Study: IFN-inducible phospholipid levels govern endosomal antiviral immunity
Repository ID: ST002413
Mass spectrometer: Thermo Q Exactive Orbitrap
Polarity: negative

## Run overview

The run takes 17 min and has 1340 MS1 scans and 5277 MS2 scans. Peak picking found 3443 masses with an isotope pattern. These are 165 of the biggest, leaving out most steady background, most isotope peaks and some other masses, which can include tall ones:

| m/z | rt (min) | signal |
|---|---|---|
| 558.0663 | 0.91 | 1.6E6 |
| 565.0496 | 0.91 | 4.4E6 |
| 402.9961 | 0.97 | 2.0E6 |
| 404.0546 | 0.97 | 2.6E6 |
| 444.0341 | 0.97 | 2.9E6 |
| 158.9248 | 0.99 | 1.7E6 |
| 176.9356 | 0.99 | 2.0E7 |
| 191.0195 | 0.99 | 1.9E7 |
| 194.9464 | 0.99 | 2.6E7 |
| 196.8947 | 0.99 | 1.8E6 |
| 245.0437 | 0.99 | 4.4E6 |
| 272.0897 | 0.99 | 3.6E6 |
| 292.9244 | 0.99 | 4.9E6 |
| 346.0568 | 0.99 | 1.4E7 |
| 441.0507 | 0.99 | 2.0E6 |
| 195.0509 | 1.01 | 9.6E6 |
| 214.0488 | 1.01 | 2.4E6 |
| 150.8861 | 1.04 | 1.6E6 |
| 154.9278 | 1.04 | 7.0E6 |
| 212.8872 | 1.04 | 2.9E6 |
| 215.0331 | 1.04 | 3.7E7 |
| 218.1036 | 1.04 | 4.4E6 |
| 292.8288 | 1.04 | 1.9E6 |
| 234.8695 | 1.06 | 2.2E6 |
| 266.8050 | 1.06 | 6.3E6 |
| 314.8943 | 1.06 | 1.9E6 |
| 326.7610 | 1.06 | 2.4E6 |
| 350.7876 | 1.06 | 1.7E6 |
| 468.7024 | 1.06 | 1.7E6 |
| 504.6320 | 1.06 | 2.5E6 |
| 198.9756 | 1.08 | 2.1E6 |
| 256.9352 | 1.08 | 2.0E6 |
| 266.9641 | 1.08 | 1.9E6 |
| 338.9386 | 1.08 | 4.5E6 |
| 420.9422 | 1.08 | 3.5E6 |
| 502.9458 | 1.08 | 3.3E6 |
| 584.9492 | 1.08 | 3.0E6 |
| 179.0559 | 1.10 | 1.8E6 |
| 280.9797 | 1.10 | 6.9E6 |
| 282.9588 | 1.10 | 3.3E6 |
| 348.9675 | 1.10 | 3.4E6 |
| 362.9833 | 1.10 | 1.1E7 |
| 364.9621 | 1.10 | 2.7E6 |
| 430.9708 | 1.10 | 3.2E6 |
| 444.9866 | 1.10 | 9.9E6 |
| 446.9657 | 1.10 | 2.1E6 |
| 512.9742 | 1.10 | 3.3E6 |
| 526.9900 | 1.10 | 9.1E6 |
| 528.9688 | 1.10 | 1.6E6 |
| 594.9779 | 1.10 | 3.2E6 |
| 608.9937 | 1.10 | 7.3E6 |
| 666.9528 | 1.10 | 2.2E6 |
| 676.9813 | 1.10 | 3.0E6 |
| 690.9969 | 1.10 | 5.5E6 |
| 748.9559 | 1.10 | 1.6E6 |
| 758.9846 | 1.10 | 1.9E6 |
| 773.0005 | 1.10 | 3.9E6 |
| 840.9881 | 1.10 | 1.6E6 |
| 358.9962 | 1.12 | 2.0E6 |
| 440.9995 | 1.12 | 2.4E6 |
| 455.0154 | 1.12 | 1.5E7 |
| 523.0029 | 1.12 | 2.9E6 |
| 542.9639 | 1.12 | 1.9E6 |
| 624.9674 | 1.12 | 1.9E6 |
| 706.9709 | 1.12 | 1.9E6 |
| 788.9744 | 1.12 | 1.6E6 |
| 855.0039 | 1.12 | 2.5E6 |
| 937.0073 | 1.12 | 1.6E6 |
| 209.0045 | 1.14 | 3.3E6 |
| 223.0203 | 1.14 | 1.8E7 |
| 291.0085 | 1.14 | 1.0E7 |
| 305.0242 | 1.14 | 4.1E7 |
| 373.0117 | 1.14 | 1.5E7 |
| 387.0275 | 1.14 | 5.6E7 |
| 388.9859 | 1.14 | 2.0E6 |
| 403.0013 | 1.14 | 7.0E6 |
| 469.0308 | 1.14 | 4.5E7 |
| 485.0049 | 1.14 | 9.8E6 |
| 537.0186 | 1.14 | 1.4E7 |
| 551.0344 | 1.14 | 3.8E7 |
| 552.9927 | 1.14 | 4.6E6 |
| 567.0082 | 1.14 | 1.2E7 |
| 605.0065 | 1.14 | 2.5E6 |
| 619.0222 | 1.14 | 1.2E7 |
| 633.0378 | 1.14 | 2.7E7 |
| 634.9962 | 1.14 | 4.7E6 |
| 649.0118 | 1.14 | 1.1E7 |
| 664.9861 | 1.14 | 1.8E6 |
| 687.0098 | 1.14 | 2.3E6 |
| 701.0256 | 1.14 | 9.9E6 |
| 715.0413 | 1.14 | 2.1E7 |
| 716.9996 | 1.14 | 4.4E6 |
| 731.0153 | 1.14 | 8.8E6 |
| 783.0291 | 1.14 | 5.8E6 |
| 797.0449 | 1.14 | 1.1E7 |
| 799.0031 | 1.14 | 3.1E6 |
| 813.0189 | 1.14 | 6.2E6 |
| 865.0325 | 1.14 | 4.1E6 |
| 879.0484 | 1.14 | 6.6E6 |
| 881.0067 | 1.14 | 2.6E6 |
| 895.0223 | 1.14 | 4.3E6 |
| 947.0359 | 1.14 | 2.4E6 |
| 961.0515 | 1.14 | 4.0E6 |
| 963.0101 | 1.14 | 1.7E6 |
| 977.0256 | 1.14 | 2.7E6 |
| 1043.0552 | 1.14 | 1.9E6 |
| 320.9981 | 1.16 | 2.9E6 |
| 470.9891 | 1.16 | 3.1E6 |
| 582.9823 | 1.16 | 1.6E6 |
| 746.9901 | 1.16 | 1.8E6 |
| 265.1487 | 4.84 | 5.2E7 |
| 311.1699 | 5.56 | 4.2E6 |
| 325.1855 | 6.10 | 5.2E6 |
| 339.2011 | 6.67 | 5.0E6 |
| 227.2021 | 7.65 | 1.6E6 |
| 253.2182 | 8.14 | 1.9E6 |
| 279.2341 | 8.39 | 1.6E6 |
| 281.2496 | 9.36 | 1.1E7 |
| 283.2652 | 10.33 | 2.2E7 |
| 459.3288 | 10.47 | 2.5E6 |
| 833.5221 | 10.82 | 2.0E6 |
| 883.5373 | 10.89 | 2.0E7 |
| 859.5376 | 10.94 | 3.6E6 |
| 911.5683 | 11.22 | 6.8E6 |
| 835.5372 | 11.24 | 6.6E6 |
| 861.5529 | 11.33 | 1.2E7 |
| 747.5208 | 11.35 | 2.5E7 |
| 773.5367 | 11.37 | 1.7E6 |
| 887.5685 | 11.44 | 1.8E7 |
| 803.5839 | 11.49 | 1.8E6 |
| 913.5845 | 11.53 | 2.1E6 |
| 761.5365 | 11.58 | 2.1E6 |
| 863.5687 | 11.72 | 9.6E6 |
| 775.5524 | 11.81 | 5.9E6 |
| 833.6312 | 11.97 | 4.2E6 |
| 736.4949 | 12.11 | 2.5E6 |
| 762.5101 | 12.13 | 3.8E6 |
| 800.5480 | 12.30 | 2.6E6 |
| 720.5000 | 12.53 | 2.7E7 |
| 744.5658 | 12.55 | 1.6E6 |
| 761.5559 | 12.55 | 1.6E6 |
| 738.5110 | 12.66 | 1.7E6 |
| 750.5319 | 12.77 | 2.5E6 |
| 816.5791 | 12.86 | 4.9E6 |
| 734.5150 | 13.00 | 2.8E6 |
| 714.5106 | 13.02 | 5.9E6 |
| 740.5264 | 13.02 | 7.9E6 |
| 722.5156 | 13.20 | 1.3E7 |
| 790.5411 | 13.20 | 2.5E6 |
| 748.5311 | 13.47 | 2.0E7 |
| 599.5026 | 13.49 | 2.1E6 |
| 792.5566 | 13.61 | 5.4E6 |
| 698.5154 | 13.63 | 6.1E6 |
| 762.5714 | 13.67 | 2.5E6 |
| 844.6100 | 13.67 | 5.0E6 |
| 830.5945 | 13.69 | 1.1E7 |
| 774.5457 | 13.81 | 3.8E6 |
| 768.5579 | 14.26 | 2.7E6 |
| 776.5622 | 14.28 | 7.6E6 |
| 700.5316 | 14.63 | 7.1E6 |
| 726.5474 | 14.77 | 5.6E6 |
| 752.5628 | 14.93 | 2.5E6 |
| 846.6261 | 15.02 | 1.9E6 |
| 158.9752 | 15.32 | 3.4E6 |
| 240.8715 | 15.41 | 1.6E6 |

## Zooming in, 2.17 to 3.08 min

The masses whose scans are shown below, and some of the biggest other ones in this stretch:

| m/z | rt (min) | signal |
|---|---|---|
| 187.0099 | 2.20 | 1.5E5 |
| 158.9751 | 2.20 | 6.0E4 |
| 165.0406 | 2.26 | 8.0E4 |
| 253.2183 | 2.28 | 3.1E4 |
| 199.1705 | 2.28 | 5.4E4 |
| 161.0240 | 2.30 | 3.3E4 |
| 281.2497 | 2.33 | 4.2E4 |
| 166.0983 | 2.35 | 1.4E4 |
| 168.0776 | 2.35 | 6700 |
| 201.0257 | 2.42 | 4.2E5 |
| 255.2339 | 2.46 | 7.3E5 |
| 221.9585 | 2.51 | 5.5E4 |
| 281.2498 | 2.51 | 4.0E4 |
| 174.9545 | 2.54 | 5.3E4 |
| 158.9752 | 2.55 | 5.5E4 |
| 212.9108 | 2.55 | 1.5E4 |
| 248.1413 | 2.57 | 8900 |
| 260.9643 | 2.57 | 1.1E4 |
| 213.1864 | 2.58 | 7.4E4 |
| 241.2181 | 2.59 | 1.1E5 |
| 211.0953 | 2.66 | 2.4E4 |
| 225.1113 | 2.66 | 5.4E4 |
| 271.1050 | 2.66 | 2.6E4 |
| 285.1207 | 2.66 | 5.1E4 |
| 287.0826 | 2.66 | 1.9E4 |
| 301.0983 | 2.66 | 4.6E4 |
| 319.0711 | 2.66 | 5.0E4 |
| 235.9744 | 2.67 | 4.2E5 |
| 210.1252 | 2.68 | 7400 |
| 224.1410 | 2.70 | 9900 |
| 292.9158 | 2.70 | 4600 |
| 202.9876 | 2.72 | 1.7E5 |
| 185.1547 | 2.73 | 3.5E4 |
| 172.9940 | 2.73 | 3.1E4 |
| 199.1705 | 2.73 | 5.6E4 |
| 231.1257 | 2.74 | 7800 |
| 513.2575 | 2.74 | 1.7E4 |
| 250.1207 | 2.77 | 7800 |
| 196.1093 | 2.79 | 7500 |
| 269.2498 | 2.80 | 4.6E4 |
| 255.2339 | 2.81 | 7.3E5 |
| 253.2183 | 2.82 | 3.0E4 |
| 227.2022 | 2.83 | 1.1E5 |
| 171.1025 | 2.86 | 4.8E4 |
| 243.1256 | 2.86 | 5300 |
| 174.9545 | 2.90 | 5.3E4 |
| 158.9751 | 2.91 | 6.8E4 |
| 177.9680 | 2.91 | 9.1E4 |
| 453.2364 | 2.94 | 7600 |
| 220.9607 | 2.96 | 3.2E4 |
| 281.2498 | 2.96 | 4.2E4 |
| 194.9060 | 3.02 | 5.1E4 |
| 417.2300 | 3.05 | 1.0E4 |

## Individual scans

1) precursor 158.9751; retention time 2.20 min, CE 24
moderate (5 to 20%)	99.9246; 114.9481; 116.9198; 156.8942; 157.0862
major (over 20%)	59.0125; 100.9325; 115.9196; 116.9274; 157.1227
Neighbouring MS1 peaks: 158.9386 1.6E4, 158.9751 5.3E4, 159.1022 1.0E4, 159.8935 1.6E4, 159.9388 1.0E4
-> Likely inorganic or metal-containing ion. The spectrum may be mixed.

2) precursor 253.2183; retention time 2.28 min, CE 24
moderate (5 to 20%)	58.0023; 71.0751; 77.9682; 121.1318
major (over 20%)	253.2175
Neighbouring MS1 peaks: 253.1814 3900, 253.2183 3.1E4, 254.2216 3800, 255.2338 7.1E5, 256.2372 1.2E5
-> Ion formula probably C16H29O2-.

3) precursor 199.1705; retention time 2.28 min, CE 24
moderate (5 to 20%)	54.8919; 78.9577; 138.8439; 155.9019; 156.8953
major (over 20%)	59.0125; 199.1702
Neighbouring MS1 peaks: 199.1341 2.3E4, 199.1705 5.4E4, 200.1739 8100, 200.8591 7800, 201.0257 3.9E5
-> Ion formula probably C12H23O2-. A better scan would help confirm this.

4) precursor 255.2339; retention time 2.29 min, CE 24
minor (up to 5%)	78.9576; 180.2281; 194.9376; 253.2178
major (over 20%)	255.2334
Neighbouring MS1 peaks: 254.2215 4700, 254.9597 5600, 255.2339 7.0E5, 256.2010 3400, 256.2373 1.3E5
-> Ion formula probably C16H31O2-.

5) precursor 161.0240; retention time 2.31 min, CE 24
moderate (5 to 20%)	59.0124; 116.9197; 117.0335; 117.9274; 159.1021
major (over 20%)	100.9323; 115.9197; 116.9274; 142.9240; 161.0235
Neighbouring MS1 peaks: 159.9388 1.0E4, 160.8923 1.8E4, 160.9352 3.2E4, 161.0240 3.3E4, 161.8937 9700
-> Likely inorganic or metal-containing ion. The spectrum may be mixed.

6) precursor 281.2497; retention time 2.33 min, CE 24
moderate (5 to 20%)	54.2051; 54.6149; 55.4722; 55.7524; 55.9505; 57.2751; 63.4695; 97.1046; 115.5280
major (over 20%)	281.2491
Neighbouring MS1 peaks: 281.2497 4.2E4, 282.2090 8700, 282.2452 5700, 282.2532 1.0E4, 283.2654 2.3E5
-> Ion formula probably C18H33O2-. A better scan would help confirm this.

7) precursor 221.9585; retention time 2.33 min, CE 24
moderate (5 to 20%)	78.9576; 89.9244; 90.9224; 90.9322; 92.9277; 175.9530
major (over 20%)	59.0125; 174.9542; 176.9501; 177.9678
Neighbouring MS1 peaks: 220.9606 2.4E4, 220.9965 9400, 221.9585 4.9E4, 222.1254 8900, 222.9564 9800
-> Likely inorganic or metal-containing ion.

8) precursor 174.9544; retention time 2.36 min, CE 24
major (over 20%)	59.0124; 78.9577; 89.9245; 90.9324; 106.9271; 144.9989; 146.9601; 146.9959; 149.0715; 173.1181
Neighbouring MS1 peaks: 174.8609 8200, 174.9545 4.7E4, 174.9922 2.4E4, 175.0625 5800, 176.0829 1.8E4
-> Likely inorganic or metal-containing ion. The spectrum may be mixed.

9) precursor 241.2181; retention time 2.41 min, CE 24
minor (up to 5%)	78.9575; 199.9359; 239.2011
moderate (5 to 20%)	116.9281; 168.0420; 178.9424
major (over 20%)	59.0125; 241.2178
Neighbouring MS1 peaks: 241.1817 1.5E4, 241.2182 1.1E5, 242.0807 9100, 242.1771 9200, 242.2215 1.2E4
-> Ion formula probably C15H29O2-.

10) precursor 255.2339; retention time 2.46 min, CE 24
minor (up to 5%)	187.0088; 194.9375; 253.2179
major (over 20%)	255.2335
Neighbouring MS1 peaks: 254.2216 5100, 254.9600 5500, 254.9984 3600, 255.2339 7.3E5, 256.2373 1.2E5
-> Ion formula probably C16H31O2-.

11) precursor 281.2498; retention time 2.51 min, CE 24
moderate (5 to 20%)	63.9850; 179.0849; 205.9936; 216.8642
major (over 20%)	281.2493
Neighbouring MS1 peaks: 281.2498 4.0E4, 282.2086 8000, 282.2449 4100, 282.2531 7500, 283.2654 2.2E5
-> Ion formula probably C18H33O2-.

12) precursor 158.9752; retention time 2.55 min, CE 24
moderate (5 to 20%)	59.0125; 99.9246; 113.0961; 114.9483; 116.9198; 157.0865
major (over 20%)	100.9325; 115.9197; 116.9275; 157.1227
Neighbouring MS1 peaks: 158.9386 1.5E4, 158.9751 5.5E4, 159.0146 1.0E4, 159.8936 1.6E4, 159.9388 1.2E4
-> Likely inorganic or metal-containing ion. The spectrum may be mixed.

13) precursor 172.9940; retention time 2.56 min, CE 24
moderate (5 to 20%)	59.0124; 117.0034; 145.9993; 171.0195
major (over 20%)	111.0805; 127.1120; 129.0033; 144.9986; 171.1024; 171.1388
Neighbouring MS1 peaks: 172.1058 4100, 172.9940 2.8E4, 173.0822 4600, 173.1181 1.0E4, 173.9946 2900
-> Neutral losses: CO to 144.9986, CO2 to 129.0033.

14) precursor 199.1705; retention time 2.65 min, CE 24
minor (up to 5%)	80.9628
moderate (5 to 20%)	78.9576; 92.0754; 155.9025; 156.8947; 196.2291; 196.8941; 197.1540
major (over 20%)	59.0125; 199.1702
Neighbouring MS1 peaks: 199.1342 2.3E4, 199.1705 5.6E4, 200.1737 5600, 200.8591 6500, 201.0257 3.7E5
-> Composition C12H23O2-; not identified further. A better scan would help confirm this.

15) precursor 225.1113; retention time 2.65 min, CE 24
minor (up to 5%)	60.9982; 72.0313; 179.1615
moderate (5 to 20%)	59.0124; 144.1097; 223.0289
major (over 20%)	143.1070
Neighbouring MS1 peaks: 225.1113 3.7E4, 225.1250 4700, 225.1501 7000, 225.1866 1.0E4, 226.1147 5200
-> No annotation.

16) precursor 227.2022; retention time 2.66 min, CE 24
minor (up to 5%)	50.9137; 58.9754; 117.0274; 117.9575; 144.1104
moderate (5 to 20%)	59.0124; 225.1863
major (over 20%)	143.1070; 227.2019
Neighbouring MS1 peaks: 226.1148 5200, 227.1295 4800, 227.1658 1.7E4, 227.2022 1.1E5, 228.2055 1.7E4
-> Ion formula probably C14H27O2-.

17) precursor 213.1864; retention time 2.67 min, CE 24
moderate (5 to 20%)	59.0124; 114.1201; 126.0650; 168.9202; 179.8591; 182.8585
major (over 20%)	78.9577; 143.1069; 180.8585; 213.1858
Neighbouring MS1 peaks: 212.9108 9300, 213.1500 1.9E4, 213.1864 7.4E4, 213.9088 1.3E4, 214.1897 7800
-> Ion formula probably C13H25O2-. A better scan would help confirm this.

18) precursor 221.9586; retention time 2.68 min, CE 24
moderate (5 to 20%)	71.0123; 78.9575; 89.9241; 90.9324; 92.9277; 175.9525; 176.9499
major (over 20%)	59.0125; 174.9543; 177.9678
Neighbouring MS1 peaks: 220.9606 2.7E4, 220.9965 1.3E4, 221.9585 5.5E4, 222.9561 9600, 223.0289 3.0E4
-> Likely inorganic or metal-containing ion.

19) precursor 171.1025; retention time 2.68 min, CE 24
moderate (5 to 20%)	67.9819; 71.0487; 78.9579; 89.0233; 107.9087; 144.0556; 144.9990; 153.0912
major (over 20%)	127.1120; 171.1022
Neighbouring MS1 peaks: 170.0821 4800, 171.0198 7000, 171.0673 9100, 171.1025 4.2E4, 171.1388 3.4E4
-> Neutral losses: H2O to 153.0912, CO2 to 127.1120. The spectrum may be mixed.

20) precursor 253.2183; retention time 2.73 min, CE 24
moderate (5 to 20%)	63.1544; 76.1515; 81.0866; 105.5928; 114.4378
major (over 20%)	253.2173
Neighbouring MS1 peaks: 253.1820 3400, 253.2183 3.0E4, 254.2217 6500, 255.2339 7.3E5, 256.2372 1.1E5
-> Ion formula probably C16H29O2-. A better scan would help confirm this.

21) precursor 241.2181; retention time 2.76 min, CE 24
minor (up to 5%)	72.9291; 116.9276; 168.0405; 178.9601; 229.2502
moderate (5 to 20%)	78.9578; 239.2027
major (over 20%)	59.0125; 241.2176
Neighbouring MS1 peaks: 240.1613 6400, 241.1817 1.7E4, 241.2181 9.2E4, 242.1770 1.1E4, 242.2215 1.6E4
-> Ion formula probably C15H29O2-.

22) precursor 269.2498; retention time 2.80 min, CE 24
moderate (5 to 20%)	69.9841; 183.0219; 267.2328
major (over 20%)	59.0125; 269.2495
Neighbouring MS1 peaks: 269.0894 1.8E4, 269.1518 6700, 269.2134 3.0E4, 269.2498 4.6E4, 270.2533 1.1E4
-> Ion formula probably C17H33O2-. The spectrum may be mixed.

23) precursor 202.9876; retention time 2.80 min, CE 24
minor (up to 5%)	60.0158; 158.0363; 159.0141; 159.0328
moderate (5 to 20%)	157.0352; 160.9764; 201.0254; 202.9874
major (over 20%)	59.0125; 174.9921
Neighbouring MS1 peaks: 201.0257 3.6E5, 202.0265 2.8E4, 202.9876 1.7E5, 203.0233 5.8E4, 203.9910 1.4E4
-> Neutral losses: CO to 174.9921, C2H2O to 160.9764.

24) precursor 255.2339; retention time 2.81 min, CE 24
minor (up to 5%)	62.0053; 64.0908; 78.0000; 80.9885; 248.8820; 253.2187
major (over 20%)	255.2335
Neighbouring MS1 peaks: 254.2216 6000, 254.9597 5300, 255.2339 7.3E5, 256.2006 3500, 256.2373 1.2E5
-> Ion formula probably C16H31O2-.

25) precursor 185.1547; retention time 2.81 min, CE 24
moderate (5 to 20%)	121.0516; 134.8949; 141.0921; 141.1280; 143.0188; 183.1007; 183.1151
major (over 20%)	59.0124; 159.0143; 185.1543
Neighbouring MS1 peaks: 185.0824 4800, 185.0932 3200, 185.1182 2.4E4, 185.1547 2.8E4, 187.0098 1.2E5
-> Ion formula probably C11H21O2-. A better scan would help confirm this. The spectrum may be mixed.

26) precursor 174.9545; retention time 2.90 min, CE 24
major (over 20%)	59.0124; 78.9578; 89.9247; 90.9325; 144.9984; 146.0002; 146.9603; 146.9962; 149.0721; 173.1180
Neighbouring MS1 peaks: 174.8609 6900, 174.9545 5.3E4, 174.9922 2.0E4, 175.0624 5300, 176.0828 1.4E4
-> Likely inorganic or metal-containing ion.

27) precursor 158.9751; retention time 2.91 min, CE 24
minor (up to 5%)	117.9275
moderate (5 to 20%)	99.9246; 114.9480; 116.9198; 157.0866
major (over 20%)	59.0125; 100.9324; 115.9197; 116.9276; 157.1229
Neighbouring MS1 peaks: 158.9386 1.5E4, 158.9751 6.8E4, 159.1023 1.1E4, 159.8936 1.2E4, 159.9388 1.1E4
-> Likely inorganic or metal-containing ion.

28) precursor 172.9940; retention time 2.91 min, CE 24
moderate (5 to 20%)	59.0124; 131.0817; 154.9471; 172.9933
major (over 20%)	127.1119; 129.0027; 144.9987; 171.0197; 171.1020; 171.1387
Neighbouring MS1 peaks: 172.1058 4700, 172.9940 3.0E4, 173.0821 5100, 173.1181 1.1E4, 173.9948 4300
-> Neutral losses: CO to 144.9987, CO2 to 129.0027.

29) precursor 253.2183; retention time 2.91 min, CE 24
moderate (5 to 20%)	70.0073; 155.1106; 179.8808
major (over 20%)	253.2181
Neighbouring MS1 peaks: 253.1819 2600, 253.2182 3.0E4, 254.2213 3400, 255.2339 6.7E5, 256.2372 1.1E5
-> Ion formula probably C16H29O2-.

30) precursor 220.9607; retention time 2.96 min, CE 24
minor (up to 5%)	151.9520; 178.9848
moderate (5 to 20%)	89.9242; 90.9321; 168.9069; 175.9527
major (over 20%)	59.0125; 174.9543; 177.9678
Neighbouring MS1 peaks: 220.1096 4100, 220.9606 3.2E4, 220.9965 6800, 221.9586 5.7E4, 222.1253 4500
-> Likely inorganic or metal-containing ion.

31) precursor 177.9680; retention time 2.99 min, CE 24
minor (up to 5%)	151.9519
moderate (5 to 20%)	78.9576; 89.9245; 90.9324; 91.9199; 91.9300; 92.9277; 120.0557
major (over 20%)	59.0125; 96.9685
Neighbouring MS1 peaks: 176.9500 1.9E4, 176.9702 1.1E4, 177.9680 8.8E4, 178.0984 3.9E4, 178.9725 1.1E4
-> Likely inorganic or metal-containing ion.

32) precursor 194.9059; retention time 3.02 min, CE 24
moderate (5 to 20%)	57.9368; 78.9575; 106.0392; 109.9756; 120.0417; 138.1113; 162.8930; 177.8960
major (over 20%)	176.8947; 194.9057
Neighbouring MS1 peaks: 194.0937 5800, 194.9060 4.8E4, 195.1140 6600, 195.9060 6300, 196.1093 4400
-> Likely inorganic or metal-containing ion.

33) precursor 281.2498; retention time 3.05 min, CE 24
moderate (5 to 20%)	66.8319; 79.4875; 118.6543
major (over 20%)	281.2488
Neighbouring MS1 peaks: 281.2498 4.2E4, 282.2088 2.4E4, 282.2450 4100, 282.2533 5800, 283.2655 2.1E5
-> Ion formula probably C18H33O2-. A better scan would help confirm this.

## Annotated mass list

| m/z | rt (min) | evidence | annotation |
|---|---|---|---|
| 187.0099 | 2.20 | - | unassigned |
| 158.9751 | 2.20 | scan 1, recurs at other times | probably an inorganic or metal-containing ion (perhaps background, or a peak's tail) |
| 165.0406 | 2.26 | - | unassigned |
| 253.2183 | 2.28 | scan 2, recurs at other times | tentatively C16H29O2- (perhaps background, or a peak's tail) |
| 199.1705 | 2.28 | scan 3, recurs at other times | tentatively C12H23O2- (perhaps background, or a peak's tail) |
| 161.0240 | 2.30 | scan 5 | probably an inorganic or metal-containing ion |
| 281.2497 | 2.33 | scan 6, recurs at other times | tentatively C18H33O2- (perhaps background, or a peak's tail) |
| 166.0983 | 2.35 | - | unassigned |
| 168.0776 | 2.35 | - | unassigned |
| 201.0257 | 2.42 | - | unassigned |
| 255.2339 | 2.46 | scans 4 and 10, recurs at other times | tentatively C16H31O2- (perhaps background, or a peak's tail) |
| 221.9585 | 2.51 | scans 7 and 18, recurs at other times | probably an inorganic or metal-containing ion (perhaps background, or a peak's tail) |
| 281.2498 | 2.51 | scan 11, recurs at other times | tentatively C18H33O2- (perhaps background, or a peak's tail) |
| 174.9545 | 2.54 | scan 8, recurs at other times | probably an inorganic or metal-containing ion (perhaps background, or a peak's tail) |
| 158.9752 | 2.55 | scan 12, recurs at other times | probably an inorganic or metal-containing ion (perhaps background, or a peak's tail) |
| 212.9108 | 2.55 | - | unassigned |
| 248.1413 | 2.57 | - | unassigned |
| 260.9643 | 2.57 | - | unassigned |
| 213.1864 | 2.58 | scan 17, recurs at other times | tentatively C13H25O2- (perhaps background, or a peak's tail) |
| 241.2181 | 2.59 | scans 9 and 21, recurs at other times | tentatively C15H29O2- (perhaps background, or a peak's tail) |
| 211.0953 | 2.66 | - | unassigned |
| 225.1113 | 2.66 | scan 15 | unassigned |
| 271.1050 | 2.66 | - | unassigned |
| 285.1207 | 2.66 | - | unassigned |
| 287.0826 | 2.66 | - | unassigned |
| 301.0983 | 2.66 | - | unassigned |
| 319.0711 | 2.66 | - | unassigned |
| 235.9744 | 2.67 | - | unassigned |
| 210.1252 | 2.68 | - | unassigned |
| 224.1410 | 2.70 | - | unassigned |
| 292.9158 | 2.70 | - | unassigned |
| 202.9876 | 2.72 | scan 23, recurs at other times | unassigned (perhaps background, or a peak's tail) |
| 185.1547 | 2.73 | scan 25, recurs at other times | tentatively C11H21O2- (the spectrum may be mixed) (perhaps background, or a peak's tail) |
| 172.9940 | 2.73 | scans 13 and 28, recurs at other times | unassigned (perhaps background, or a peak's tail) |
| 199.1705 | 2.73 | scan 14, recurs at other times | probably C12H23O2- (perhaps background, or a peak's tail) |
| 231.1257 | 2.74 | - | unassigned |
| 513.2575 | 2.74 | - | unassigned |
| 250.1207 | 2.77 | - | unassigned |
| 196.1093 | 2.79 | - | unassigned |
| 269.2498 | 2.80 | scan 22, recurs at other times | tentatively C17H33O2- (the spectrum may be mixed) (perhaps background, or a peak's tail) |
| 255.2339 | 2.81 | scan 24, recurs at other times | tentatively C16H31O2- (perhaps background, or a peak's tail) |
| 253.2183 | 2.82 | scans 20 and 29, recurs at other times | tentatively C16H29O2- (perhaps background, or a peak's tail) |
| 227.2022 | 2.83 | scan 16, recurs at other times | tentatively C14H27O2- (perhaps background, or a peak's tail) |
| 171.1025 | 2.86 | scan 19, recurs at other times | unassigned (perhaps background, or a peak's tail) |
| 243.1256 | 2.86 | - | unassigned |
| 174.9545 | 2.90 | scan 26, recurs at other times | probably an inorganic or metal-containing ion (perhaps background, or a peak's tail) |
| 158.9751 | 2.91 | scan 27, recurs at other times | probably an inorganic or metal-containing ion (perhaps background, or a peak's tail) |
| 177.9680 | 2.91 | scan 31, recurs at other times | probably an inorganic or metal-containing ion (perhaps background, or a peak's tail) |
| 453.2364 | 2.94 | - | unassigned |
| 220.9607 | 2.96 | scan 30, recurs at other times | probably an inorganic or metal-containing ion (perhaps background, or a peak's tail) |
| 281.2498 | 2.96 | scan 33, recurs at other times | tentatively C18H33O2- (perhaps background, or a peak's tail) |
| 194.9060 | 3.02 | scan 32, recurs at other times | probably an inorganic or metal-containing ion (perhaps background, or a peak's tail) |
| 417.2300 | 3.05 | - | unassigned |